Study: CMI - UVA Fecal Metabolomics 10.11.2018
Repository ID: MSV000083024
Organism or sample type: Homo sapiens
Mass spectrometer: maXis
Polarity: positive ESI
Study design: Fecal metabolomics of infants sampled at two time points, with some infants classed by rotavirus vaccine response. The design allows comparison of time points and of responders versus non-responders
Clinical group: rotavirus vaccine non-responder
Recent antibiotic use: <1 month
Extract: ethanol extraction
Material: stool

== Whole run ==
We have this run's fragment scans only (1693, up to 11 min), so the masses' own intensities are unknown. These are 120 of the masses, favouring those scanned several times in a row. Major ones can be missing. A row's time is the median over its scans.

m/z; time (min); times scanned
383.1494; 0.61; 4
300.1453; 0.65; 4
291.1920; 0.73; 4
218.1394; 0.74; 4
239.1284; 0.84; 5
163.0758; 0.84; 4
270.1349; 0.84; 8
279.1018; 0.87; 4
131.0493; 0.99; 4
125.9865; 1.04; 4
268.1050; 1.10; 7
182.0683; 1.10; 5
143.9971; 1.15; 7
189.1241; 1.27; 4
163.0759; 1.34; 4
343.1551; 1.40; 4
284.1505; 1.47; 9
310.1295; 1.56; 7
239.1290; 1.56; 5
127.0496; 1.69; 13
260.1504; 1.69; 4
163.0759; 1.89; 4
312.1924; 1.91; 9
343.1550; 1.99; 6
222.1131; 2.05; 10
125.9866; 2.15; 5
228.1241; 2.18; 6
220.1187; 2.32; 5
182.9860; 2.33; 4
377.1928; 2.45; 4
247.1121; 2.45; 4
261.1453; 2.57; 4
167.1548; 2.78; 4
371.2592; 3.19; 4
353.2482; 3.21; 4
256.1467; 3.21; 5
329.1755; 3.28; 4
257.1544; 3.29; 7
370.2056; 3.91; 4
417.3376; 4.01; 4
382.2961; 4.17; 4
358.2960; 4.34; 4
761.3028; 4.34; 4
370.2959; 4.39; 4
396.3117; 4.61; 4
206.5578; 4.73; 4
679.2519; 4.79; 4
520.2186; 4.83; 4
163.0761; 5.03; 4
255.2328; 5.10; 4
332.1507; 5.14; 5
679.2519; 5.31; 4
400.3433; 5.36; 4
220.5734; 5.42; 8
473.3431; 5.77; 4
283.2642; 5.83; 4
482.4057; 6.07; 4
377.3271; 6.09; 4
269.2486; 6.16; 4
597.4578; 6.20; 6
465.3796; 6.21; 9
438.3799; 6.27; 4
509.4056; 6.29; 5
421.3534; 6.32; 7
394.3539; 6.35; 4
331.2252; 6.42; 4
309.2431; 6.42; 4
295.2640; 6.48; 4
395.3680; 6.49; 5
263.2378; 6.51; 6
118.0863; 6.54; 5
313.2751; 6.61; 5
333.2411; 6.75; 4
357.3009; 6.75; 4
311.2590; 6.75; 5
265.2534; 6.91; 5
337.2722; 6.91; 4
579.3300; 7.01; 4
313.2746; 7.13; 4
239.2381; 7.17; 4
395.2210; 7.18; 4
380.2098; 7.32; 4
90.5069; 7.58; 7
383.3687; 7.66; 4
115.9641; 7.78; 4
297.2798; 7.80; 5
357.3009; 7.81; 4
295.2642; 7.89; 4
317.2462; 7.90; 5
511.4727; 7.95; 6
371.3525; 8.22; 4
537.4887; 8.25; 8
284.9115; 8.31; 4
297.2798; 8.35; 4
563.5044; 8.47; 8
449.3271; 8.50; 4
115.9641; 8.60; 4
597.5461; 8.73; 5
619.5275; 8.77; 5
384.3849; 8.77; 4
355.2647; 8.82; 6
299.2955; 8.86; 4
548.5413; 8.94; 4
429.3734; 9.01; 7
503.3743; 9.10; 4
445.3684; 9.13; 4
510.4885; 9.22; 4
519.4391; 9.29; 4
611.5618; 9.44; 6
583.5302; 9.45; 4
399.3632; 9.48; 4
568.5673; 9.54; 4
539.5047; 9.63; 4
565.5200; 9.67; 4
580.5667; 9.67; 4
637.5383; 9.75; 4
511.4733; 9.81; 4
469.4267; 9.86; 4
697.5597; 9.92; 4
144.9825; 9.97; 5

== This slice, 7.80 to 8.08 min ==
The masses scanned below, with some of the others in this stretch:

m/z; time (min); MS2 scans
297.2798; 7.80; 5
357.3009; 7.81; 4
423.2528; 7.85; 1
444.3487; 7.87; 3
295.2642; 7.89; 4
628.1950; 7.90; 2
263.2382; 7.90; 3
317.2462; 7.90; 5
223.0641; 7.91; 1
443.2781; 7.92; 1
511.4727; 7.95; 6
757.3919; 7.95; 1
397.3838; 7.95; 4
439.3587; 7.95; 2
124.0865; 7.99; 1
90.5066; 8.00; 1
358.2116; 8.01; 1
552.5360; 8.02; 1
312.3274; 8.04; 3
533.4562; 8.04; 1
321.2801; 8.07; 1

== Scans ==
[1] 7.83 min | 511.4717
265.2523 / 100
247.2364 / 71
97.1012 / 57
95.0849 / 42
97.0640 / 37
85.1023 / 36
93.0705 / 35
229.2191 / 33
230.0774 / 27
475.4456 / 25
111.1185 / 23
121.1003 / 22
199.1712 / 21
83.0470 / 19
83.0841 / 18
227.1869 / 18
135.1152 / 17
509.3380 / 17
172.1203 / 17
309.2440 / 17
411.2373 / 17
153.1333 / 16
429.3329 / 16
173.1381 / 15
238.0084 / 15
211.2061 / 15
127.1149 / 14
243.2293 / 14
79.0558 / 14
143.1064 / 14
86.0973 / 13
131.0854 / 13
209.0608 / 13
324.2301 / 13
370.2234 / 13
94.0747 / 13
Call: Fragments with one fitting formula: 131.0854 C10H11+, 97.1012 C7H13+, 95.0849 C7H11+, 93.0705 C7H9+, 86.0973 C5H12N+.

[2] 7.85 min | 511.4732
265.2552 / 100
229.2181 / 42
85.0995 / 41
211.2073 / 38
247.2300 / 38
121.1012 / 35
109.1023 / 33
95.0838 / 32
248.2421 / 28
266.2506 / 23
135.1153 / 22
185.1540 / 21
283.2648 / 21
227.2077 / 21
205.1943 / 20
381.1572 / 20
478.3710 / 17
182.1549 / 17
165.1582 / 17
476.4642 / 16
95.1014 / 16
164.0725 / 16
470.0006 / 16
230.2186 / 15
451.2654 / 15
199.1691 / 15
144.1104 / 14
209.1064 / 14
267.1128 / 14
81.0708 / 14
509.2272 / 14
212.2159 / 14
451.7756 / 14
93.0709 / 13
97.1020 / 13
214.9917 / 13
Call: Best ion formula, uncertain: C32H63O4+. Some main peaks are unassigned, so the spectrum may be mixed.

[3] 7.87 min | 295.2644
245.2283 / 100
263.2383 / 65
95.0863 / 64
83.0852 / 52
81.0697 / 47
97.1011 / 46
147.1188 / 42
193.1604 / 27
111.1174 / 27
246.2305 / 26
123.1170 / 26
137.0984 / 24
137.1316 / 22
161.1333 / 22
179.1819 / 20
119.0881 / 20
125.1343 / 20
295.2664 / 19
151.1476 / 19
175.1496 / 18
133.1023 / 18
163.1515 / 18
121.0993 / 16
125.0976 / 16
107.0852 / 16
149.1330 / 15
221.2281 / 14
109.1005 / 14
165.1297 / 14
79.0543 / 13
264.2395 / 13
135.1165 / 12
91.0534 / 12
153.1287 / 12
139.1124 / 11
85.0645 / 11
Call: The ion is C19H35O2+. A better scan would help confirm this.
Peak assignments: 79.0543 = C6H7+; 81.0697 = C6H9+; 83.0852 = C6H11+; 85.0645 = C5H9O+; 91.0534 = C7H7+; 95.0863 = C7H11+; 97.1011 = C7H13+; 107.0852 = C8H11+; 109.1005 = C8H13+; 111.1174 = C8H15+; 123.1170 = C9H15+; 133.1023 = C10H13+; 135.1165 = C10H15+; 139.1124 = C9H15O+; 149.1330 = C11H17+; 151.1476 = C11H19+; 161.1333 = C12H17+; 263.2383 = C18H31O+; 295.2664 = C19H35O2+ precursor

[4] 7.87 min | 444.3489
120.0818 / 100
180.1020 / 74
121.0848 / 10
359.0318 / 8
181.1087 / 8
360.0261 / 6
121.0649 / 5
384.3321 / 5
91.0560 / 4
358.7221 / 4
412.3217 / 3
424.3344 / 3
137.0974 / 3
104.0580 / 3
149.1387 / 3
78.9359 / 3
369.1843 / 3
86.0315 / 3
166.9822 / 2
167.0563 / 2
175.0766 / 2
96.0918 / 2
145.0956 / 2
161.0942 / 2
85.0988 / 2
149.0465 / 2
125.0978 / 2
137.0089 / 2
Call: Formula candidates: C28H46NO3+, score 0.74. If right, neutral C28H45NO3, [M+H]+. Under C28H46NO3+: fragments: 180.1020 C10H14NO2+, 121.0649 C8H9O+, 120.0818 C8H10N+. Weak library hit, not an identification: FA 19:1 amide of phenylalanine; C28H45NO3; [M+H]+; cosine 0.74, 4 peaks.

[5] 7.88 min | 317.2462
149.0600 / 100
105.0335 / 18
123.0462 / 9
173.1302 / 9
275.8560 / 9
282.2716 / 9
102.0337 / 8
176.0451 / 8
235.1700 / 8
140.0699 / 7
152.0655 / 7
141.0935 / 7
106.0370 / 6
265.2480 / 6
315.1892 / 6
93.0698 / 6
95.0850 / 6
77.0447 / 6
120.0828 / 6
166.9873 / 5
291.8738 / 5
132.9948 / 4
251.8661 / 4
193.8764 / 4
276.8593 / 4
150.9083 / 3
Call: The ion is C19H34NaO2+. Another ion of the same compound would help confirm this.

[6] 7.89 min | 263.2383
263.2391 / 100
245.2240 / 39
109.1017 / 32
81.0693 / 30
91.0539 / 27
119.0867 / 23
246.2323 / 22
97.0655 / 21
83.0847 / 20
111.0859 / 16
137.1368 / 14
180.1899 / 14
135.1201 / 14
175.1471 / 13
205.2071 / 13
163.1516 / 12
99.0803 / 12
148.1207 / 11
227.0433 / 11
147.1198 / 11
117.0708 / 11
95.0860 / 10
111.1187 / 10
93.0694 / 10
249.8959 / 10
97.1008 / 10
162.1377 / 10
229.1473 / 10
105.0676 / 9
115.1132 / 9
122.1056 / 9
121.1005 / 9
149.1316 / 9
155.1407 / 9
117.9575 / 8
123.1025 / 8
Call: Fragments with one fitting formula: 109.1017 C8H13+, 97.1008 C7H13+, 97.0655 C6H9O+, 95.0860 C7H11+, 93.0694 C7H9+, 91.0539 C7H7+, 81.0693 C6H9+. Commonly read as 91.0539 (benzyl or tropylium), though other structures fit.

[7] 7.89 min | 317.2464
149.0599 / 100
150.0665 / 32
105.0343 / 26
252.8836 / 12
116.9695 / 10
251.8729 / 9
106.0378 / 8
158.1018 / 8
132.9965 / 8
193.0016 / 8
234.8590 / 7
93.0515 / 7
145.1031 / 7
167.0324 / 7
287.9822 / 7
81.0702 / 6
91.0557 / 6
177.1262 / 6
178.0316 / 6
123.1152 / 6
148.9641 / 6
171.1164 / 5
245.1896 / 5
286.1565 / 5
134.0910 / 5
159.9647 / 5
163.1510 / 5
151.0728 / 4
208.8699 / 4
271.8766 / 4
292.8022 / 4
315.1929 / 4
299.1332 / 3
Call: The ion is C19H34NaO2+. Another ion of the same compound would help confirm this.

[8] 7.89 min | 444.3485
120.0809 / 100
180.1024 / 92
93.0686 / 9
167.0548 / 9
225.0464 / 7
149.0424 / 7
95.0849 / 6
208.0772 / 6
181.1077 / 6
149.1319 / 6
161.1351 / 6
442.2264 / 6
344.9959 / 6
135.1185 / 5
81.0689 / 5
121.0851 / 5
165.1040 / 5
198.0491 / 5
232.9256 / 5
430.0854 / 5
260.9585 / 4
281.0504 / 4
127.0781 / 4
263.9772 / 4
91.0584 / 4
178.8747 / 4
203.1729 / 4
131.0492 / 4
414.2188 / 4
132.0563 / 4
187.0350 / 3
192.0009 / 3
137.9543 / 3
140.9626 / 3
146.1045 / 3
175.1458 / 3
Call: Fragments with one fitting formula: 120.0809 C8H10N+, 95.0849 C7H11+. Commonly read as 120.0809 (phenylalanine immonium), though other structures fit. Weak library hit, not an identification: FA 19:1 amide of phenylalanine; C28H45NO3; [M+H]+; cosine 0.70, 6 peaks.

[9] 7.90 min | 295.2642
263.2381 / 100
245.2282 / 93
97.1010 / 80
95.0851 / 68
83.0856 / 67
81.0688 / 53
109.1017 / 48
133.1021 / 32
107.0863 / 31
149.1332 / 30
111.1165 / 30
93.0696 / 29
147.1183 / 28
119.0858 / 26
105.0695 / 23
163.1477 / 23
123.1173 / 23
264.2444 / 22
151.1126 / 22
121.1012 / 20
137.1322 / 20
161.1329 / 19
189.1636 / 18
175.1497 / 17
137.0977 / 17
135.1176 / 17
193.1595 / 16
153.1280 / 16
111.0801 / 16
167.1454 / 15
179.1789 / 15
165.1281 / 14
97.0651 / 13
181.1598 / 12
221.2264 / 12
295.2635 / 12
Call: C19H35O2+; most likely C19H34O2 as [M+H]+. No structure assigned. Likely class: Fatty Acyls.
Peak assignments: 83.0856 = C6H11+; 93.0696 = C7H9+; 95.0851 = C7H11+; 97.0651 = C6H9O+; 97.1010 = C7H13+; 105.0695 = C8H9+; 107.0863 = C8H11+; 109.1017 = C8H13+; 111.0801 = C7H11O+; 111.1165 = C8H15+; 119.0858 = C9H11+; 121.1012 = C9H13+; 123.1173 = C9H15+; 133.1021 = C10H13+; 135.1176 = C10H15+; 137.1322 = C10H17+; 149.1332 = C11H17+; 151.1126 = C10H15O+; 153.1280 = C10H17O+; 161.1329 = C12H17+; 163.1477 = C12H19+; 165.1281 = C11H17O+; 179.1789 = C13H23+; 181.1598 = C12H21O+; 193.1595 = C13H21O+; 221.2264 = C16H29+; 263.2381 = C18H31O+; 295.2635 = C19H35O2+ precursor

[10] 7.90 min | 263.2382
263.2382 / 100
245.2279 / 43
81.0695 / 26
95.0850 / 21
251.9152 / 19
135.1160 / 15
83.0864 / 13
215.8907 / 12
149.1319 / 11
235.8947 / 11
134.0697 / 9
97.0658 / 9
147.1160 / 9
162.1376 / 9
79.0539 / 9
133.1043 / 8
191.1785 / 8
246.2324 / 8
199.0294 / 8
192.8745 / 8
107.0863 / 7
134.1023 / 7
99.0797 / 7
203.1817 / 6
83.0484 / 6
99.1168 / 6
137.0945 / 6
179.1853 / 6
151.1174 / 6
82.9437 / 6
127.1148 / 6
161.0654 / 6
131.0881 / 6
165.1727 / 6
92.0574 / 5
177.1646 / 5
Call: The ion is C18H31O+. May be an in-source fragment.

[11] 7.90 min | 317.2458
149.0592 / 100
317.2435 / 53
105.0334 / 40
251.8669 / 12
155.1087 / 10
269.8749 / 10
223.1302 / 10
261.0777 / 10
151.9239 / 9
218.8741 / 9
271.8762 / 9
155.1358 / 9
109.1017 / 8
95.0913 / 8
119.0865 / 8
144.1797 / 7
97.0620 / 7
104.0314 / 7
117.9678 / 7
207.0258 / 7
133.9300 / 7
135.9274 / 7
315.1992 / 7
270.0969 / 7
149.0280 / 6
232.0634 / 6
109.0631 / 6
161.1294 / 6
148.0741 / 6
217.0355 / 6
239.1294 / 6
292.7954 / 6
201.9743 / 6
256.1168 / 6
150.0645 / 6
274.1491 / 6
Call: Appears at about the same time as scan 9, and the two masses fit one molecule, C19H34O2, as [M+H]+ there and [M+Na]+ here. From this scan alone: Fragments with one fitting formula: 109.1017 C8H13+.

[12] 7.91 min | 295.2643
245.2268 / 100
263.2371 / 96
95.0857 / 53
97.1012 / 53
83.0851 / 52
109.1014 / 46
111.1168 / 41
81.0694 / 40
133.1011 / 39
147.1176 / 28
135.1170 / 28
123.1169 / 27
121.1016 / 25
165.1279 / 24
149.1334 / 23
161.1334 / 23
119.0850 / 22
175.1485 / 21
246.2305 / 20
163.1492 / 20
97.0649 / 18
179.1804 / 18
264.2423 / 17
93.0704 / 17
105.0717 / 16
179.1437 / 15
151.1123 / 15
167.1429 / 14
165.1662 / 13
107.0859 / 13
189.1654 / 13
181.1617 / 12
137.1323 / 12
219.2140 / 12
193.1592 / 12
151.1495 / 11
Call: C19H35O2+; most likely C19H34O2 as [M+H]+. No structure assigned. Likely class: Fatty Acyls.
Peak assignments: 81.0694 = C6H9+; 83.0851 = C6H11+; 93.0704 = C7H9+; 95.0857 = C7H11+; 97.0649 = C6H9O+; 97.1012 = C7H13+; 107.0859 = C8H11+; 109.1014 = C8H13+; 111.1168 = C8H15+; 119.0850 = C9H11+; 121.1016 = C9H13+; 123.1169 = C9H15+; 133.1011 = C10H13+; 135.1170 = C10H15+; 137.1323 = C10H17+; 147.1176 = C11H15+; 149.1334 = C11H17+; 151.1123 = C10H15O+; 161.1334 = C12H17+; 163.1492 = C12H19+; 165.1279 = C11H17O+; 167.1429 = C11H19O+; 179.1437 = C12H19O+; 179.1804 = C13H23+; 193.1592 = C13H21O+; 245.2268 = C18H29+; 263.2371 = C18H31O+

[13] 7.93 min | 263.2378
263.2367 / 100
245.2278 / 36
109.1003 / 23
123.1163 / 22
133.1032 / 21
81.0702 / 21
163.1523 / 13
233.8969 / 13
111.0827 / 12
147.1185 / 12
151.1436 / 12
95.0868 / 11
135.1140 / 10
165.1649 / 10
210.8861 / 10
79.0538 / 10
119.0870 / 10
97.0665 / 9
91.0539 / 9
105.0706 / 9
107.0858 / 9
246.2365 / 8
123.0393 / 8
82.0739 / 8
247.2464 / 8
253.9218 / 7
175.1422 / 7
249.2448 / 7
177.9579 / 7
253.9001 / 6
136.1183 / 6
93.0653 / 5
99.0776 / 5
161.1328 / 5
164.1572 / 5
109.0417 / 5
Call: The ion is C18H31O+. May be an in-source fragment.

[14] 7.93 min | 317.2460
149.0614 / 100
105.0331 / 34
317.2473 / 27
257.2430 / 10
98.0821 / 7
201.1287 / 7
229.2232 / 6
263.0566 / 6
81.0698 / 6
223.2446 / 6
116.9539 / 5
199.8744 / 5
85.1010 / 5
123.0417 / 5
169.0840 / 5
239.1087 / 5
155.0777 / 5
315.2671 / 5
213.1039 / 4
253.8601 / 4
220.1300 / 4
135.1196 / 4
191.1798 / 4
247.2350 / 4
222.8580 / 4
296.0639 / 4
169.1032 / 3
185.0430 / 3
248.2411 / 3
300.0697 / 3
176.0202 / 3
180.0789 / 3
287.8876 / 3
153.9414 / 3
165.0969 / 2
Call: Comes out with scan 9, and the two masses fit one molecule, C19H34O2, as [M+H]+ there and [M+Na]+ here. The ion is then C19H34NaO2+.

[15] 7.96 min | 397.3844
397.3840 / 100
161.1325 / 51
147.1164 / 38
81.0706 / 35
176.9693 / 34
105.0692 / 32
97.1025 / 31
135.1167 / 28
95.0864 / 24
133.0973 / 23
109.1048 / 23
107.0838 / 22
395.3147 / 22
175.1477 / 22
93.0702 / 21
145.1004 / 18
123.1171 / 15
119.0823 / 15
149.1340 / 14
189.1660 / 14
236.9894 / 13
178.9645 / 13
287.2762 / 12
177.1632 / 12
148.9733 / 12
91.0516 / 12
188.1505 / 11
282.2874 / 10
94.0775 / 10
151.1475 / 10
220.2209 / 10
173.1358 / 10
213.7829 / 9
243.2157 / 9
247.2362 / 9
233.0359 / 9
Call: The ion is C29H49+.

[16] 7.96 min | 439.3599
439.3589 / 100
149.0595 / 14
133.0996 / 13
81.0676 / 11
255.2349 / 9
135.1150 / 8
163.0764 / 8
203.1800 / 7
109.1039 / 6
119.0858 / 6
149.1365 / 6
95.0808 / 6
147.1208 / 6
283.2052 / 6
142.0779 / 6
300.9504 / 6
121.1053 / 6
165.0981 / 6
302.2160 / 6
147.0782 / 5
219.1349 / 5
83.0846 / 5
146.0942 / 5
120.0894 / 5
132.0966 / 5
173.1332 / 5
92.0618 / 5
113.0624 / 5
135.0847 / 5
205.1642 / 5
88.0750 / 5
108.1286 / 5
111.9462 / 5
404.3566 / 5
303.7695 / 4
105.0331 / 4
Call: Best ion formula, uncertain: C30H47O2+. A better scan would help confirm this.

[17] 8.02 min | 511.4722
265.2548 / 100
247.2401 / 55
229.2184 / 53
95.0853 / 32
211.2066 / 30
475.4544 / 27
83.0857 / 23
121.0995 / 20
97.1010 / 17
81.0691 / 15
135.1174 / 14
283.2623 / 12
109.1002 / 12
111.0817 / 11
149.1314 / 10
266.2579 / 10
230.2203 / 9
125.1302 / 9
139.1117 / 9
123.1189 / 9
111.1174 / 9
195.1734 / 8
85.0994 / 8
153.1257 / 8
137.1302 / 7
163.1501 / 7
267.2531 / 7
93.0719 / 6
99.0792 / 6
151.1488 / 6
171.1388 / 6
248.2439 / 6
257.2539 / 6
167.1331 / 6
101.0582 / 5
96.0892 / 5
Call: The ion is C32H63O4+. A better scan would help confirm this.

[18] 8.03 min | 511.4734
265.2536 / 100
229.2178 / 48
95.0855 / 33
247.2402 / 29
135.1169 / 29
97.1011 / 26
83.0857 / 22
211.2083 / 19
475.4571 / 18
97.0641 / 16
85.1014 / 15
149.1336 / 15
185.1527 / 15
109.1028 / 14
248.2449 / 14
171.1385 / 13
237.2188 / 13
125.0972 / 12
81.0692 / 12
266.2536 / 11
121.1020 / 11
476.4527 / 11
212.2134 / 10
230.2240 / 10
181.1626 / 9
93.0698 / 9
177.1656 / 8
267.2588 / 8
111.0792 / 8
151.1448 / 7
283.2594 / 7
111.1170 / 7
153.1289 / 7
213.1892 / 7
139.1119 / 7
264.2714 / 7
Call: Best ion formula, uncertain: C32H63O4+. A better scan would help confirm this.
Peak assignments: 81.0692 = C6H9+; 83.0857 = C6H11+; 85.1014 = C6H13+; 93.0698 = C7H9+; 95.0855 = C7H11+; 97.0641 = C6H9O+; 97.1011 = C7H13+; 111.1170 = C8H15+; 121.1020 = C9H13+; 125.0972 = C8H13O+; 135.1169 = C10H15+; 139.1119 = C9H15O+; 149.1336 = C11H17+; 171.1385 = C10H19O2+; 265.2536 = C18H33O+

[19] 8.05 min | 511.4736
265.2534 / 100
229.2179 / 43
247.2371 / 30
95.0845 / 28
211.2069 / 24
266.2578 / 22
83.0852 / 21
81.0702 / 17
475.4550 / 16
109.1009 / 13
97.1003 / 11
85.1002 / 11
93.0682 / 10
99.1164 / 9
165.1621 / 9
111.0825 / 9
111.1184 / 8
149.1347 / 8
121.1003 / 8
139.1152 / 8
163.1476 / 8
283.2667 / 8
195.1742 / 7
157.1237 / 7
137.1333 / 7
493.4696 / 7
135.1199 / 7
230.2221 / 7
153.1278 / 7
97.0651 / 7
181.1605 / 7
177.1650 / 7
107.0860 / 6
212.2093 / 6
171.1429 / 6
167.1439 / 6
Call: Best ion formula, uncertain: C32H63O4+. A better scan would help confirm this.
Peak assignments: 81.0702 = C6H9+; 83.0852 = C6H11+; 97.0651 = C6H9O+; 99.1164 = C7H15+; 107.0860 = C8H11+; 109.1009 = C8H13+; 137.1333 = C10H17+; 153.1278 = C10H17O+; 163.1476 = C12H19+; 167.1439 = C11H19O+; 177.1650 = C13H21+; 195.1742 = C13H23O+; 211.2069 = C14H27O+; 265.2534 = C18H33O+

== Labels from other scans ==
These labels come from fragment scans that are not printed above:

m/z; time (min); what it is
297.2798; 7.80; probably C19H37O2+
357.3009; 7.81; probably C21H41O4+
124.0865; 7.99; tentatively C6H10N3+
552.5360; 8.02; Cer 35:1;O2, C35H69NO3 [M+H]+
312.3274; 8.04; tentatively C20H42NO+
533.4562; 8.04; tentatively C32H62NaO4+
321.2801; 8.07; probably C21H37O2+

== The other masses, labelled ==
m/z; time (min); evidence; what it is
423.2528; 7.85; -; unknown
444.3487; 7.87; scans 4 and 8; unknown
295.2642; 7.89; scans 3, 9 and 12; probably C19H34O2 [M+H]+
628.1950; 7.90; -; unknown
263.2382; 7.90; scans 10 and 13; probably C18H31O+
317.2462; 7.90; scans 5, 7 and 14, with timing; probably [M+Na]+ of the molecule that gives 295.2642 (C19H34O2)
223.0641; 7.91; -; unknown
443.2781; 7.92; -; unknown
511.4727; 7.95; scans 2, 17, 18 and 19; tentatively C32H63O4+ (the spectrum may be mixed)
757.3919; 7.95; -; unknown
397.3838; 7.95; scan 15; probably C29H49+
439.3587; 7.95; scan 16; tentatively C30H47O2+
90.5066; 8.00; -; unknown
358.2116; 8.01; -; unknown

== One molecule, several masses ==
- At 7.89 min, 2 masses probably come from one molecule, C19H34O2: 295.2642 [M+H]+ and 317.2462 [M+Na]+.